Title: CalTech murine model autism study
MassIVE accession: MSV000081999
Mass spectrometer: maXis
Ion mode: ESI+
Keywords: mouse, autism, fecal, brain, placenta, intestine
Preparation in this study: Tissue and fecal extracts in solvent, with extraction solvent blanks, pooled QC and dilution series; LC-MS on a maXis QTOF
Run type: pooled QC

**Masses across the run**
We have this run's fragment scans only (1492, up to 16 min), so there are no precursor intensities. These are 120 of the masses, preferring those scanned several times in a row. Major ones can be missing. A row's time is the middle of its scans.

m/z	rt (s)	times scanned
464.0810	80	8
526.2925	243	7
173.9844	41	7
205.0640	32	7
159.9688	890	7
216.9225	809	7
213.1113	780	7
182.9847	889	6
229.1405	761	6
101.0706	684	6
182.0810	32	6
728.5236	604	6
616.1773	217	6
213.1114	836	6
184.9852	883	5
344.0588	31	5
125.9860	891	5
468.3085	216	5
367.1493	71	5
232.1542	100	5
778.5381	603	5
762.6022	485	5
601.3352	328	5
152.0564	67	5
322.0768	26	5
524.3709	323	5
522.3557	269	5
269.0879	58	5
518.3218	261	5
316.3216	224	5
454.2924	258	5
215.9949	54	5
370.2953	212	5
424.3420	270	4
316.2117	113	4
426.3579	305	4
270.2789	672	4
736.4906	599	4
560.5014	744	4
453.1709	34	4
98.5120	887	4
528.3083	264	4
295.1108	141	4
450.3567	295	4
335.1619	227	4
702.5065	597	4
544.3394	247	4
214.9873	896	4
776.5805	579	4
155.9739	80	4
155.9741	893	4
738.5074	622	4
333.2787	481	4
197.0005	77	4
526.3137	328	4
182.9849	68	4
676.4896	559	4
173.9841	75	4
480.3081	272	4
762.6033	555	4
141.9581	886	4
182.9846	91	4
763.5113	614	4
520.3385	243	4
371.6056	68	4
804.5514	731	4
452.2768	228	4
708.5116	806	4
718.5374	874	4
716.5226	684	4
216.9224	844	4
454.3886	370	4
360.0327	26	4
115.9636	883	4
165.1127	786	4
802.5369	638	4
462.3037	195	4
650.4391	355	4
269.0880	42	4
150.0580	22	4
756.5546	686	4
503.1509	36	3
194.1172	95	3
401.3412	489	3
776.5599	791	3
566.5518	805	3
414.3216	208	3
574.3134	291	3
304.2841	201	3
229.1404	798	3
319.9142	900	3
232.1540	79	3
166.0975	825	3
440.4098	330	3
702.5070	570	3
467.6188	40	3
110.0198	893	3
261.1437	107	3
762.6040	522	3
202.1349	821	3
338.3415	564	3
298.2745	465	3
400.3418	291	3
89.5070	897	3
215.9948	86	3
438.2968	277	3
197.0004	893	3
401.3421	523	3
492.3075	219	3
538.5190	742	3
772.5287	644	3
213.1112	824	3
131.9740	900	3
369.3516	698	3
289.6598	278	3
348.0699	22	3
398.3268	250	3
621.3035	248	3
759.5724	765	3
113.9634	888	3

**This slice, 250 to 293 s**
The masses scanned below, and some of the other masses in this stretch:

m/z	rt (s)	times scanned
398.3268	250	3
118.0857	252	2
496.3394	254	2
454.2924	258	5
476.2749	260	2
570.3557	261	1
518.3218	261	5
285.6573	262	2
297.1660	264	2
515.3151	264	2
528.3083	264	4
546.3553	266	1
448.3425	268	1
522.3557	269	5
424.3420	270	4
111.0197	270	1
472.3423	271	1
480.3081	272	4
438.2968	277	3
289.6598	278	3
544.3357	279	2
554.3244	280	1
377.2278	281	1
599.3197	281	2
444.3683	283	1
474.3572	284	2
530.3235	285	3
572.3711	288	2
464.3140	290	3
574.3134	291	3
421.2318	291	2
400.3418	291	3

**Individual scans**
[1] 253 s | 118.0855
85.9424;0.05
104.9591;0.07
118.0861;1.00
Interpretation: Tentative composition C5H12NO2+. This scan alone may not settle the call.

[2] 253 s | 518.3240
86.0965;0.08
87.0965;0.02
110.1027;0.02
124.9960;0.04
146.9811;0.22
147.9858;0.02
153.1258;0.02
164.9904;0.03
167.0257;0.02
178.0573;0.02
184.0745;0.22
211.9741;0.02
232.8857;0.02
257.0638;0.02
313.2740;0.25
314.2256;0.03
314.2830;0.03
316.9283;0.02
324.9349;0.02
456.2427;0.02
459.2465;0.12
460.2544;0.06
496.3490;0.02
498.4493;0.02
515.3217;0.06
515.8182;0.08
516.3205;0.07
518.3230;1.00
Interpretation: Likely the lipid LPC 16:0 (C24H50NO7P, [M+Na]+). Confidence 0.81.
Peaks: 86.0965 C5H12N+; 146.9811 C2H5NaO4P+; 313.2740 C19H37O3+; 459.2465 C21H41NaO7P+; 518.3230 precursor

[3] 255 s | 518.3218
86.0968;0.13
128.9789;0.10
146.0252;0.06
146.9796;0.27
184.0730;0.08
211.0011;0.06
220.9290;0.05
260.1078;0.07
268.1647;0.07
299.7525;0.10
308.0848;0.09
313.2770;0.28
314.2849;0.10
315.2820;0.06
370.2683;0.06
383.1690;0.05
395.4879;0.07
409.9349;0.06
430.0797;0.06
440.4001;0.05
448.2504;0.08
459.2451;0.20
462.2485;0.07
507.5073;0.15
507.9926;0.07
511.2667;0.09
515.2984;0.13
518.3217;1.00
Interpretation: A weak lead: LPC 16:0, C24H50NO7P, [M+Na]+.

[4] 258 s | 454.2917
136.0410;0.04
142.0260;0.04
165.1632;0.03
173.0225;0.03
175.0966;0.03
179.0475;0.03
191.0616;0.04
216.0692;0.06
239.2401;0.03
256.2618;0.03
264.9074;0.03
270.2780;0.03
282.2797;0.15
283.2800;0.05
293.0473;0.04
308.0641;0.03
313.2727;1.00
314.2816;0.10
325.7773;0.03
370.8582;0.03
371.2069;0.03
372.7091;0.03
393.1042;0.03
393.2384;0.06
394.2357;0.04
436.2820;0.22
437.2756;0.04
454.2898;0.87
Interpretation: Level 3: LPE 16:0 | C21H44NO7P | [M+H]+.
Peaks: 282.2797 C18H36NO+; 313.2727 C19H37O3+; 393.2384 C19H38O6P+; 436.2820 C21H43NO6P+; 454.2898 precursor

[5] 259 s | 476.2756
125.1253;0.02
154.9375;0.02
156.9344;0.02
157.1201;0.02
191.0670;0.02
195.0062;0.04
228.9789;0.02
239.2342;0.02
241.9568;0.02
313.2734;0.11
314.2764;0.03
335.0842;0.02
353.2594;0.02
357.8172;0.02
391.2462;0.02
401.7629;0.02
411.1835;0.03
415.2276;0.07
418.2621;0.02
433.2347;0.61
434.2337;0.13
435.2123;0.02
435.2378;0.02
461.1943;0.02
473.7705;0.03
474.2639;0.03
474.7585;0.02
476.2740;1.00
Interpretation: Comes out with scan 4, and the two masses fit one molecule, C21H44NO7P, as [M+H]+ there and [M+Na]+ here. The ion is then C21H44NNaO7P+.

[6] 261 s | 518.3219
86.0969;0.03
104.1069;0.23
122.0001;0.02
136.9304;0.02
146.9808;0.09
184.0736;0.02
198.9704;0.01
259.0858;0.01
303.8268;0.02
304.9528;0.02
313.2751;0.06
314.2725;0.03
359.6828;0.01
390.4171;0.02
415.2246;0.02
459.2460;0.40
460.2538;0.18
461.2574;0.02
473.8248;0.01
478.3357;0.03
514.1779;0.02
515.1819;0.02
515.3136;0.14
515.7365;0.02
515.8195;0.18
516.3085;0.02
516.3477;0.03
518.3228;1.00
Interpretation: Likely the lipid LPC 16:0 (C24H50NO7P, [M+Na]+). Confidence 0.87.
Peaks: 86.0969 C5H12N+; 104.1069 C5H14NO+; 122.0001 C2H5NO3P+; 146.9808 C2H5NaO4P+; 459.2460 C21H41NaO7P+; 518.3228 precursor

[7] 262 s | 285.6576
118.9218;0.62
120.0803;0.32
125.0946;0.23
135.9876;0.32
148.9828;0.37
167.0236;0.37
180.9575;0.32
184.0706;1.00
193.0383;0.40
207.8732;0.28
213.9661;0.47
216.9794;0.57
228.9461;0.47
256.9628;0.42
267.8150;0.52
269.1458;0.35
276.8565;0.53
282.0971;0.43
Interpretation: Reads as inorganic or metal-containing ion. Confidence 0.65.

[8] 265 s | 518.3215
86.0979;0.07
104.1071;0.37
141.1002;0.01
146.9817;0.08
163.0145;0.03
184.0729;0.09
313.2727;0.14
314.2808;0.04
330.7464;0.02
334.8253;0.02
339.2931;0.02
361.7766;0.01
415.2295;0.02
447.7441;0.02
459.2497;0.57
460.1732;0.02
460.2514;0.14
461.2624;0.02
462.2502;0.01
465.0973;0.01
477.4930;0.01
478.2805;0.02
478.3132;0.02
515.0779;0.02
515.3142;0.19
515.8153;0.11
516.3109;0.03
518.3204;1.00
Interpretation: Likely the lipid LPC 16:0 (C24H50NO7P, [M+Na]+). Confidence 0.87.
Peaks: 104.1071 C5H14NO+; 146.9817 C2H5NaO4P+; 313.2727 C19H37O3+; 459.2497 C21H41NaO7P+; 461.2624 C21H43NaO7P+; 518.3204 precursor

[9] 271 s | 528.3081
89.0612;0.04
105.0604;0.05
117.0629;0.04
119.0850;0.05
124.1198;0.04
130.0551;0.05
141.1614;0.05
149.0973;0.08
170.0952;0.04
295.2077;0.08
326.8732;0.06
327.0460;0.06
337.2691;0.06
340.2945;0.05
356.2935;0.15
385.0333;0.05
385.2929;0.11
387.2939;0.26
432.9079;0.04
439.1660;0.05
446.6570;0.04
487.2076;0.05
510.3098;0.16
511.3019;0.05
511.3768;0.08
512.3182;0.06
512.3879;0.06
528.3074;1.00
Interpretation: Tentative composition C27H47NO7P+. This scan alone may not settle the call.

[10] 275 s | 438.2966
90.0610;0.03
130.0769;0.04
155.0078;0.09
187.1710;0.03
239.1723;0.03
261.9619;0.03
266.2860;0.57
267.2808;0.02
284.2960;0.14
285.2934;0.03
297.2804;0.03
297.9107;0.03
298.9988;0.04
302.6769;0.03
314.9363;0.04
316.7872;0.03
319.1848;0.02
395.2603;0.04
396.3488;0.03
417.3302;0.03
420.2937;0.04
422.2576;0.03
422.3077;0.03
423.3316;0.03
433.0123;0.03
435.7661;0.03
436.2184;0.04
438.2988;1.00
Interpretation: Ion formula C21H45NO6P+; adduct and structure open.

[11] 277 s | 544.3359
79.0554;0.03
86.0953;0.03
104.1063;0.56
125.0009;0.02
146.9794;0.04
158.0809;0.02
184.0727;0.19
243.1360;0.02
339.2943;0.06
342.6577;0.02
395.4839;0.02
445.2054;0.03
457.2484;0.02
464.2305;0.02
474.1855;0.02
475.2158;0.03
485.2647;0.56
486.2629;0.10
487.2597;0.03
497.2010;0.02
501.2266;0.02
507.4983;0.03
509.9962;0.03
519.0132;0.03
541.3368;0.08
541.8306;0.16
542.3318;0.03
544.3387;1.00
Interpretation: C26H52NNaO7P+; most likely C26H52NO7P as [M+Na]+. No structure assigned. Confidence 0.73. Likely class: Glycerophospholipids. This scan alone may not settle the call.
Peaks: 86.0953 C5H12N+; 104.1063 C5H14NO+; 485.2647 C23H43NaO7P+; 544.3387 precursor

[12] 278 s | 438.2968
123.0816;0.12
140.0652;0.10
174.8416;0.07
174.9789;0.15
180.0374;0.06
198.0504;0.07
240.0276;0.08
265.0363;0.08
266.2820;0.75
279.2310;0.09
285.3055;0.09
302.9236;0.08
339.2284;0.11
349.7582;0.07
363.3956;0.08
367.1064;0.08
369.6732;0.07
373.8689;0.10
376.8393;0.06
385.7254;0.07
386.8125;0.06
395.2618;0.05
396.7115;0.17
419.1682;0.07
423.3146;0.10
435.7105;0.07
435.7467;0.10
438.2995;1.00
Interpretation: Tentative composition C21H45NO6P+.

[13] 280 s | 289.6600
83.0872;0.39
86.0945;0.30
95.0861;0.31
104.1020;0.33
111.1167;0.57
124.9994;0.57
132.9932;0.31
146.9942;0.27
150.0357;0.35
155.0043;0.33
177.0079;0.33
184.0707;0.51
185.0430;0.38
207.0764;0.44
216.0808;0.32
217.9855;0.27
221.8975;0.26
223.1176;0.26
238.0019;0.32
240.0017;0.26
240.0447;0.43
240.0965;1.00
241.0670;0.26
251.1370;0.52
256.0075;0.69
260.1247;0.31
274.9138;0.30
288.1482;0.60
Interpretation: Unknown.

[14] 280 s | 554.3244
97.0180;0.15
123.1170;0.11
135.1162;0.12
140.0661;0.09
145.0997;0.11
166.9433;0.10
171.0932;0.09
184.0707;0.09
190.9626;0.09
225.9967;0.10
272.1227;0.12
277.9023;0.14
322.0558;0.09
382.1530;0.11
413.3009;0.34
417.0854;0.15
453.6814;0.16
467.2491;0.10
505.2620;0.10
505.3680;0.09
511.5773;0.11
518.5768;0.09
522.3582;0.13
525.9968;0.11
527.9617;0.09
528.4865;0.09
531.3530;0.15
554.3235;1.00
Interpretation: Tentative composition C29H49NO7P+.

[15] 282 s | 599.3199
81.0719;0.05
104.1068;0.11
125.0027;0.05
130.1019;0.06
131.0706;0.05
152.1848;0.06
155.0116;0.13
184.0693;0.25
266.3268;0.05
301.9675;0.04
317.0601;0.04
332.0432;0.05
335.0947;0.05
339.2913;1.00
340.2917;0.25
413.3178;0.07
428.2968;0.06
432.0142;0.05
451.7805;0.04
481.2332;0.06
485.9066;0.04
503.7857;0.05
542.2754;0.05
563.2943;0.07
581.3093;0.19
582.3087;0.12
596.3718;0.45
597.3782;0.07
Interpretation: Tentative composition C27H52O12P+. This scan alone may not settle the call.

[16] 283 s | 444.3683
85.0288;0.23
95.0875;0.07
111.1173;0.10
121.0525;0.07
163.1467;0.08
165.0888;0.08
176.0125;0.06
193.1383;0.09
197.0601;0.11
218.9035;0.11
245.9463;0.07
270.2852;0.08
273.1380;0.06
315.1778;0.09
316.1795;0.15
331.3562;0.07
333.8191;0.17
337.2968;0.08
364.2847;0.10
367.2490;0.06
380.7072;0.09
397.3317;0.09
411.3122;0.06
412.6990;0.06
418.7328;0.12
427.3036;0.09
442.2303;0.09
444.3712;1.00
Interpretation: Fragments with one fitting formula: 111.1173 C8H15+, 85.0288 C4H5O2+.

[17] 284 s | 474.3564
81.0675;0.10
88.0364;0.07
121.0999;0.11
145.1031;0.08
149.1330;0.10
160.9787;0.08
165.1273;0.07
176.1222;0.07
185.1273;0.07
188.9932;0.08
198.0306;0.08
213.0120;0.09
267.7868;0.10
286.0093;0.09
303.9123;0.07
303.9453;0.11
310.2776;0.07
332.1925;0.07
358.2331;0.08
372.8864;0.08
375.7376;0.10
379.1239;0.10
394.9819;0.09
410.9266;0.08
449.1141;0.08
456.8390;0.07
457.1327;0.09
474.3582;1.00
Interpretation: Tentative composition C29H48NO4+.

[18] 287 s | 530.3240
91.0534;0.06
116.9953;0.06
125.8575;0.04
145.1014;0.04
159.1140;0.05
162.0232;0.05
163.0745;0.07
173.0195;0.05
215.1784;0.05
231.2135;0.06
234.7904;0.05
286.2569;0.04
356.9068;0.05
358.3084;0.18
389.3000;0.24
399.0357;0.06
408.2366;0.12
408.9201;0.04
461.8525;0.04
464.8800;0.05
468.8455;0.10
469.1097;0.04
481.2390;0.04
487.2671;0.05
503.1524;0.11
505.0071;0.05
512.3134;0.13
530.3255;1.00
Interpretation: C27H49NO7P+; most likely C27H48NO7P as [M+H]+. No structure assigned.

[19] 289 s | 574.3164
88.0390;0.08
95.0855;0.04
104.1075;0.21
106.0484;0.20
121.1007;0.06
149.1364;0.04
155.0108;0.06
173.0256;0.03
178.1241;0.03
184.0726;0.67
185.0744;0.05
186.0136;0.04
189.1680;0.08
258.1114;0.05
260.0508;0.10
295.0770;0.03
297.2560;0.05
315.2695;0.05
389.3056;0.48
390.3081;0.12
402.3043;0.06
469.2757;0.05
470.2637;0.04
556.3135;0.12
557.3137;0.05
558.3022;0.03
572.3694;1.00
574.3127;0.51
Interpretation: Ion formula C28H49NO9P+; adduct and structure open. Confidence 1.00. Likely class: Glycerophospholipids.
Peaks: 88.0390 C3H6NO2+; 104.1075 C5H14NO+; 121.1007 C9H13+; 155.0108 C3H8O5P+; 184.0726 C5H15NO4P+; 258.1114 C15H16NO3+; 260.0508 C6H15NO8P+; 297.2560 C22H33+; 389.3056 C25H41O3+; 470.2637 C24H41NO6P+; 574.3127 precursor

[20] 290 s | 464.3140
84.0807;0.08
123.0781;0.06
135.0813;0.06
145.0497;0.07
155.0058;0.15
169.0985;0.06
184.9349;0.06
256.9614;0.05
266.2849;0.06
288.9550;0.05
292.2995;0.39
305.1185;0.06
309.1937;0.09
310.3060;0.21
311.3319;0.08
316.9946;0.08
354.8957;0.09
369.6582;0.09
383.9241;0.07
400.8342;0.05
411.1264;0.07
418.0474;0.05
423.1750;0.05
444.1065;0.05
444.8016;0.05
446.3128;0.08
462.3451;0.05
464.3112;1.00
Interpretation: Tentative composition C23H47NO6P+.

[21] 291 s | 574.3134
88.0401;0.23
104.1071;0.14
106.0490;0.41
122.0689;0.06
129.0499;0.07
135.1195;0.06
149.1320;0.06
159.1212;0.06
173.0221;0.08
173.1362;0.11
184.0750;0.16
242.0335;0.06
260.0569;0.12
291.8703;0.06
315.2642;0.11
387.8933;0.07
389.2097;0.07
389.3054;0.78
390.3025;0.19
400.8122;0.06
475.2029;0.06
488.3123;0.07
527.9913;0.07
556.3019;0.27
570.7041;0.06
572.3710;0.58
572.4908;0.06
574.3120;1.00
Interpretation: Likely the lipid LPS 22:4 (C28H48NO9P, [M+H]+). Confidence 0.74.
Peaks: 88.0401 C3H6NO2+; 104.1071 C5H14NO+; 106.0490 C3H8NO3+; 149.1320 C11H17+; 184.0750 C12H10NO+; 389.2097 C19H34O6P+; 389.3054 C25H41O3+; 488.3123 C25H47NO6P+; 556.3019 C28H47NO8P+; 574.3120 precursor

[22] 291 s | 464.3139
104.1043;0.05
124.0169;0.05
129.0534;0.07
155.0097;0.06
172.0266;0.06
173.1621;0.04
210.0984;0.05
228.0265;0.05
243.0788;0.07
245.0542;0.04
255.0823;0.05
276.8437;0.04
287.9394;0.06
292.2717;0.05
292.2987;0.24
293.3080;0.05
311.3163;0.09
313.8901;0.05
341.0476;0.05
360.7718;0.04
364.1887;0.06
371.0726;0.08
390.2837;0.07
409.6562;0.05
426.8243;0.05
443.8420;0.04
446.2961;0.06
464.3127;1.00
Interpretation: Ion formula C23H47NO6P+; adduct and structure open. This scan alone may not settle the call.

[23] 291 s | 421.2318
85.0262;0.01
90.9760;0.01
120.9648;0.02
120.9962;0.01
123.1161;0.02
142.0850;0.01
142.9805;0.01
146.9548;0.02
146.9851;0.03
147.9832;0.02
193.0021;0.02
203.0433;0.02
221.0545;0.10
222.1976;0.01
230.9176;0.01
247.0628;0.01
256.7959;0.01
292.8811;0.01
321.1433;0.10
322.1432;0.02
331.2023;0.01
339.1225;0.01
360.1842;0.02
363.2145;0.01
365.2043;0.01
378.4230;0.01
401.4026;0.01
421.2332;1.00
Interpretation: Tentatively Tri(butoxyethyl)phosphate, CCCCOCCOP(=O)(OCCOCCCC)OCCOCCCC (C18H39O7P, [M+Na]+). Confidence 0.56. Likely class: Organic phosphoric acids and derivatives.
Peaks: 85.0262 C2H6NaO2+; 123.1161 C9H15+; 203.0433 C6H13NaO4P+; 221.0545 C6H15NaO5P+; 321.1433 C12H27NaO6P+; 331.2023 C17H32O4P+; 365.2043 C15H35NaO6P+; 421.2332 precursor
Structure candidates for C18H39O7P [M+Na]+, most likely first: Tri(butoxyethyl)phosphate, CCCCOCCOP(=O)(OCCOCCCC)OCCOCCCC, p=61%; other, p=39%

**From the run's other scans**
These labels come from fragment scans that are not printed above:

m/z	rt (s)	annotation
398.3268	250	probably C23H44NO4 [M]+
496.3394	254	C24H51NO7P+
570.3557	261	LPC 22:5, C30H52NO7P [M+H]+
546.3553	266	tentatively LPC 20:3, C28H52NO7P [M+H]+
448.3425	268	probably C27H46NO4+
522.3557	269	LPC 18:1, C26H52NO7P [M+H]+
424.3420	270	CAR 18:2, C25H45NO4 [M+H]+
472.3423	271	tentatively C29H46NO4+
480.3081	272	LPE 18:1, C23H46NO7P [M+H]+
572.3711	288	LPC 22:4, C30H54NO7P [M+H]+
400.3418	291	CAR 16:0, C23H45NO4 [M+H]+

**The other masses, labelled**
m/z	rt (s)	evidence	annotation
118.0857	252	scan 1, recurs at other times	tentatively C5H12NO2+ (perhaps background, or a peak's tail)
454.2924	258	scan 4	LPE 16:0, C21H44NO7P [M+H]+
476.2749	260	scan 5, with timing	probably [M+Na]+ of the molecule that gives 454.2924 (LPE 16:0)
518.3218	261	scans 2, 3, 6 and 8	likely LPC 16:0, C24H50NO7P [M+Na]+
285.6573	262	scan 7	probably an inorganic or metal-containing ion
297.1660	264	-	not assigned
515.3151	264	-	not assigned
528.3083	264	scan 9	tentatively C27H47NO7P+
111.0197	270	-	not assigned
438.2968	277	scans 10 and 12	probably C21H45NO6P+
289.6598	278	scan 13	not assigned
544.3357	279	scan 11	probably C26H52NO7P [M+Na]+
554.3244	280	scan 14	tentatively C29H49NO7P+
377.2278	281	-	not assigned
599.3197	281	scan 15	tentatively C27H52O12P+
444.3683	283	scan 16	not assigned
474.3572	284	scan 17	tentatively C29H48NO4+
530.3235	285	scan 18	probably C27H48NO7P [M+H]+
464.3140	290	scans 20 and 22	tentatively C23H47NO6P+
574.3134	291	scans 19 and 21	likely LPS 22:4, C28H48NO9P [M+H]+
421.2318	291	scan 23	tentatively Tri(butoxyethyl)phosphate, C18H39O7P [M+Na]+, usually a lab contaminant

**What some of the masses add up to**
- At 258 s, 2 masses probably come from one molecule, LPE 16:0 (C21H44NO7P): 454.2924 [M+H]+ and 476.2749 [M+Na]+.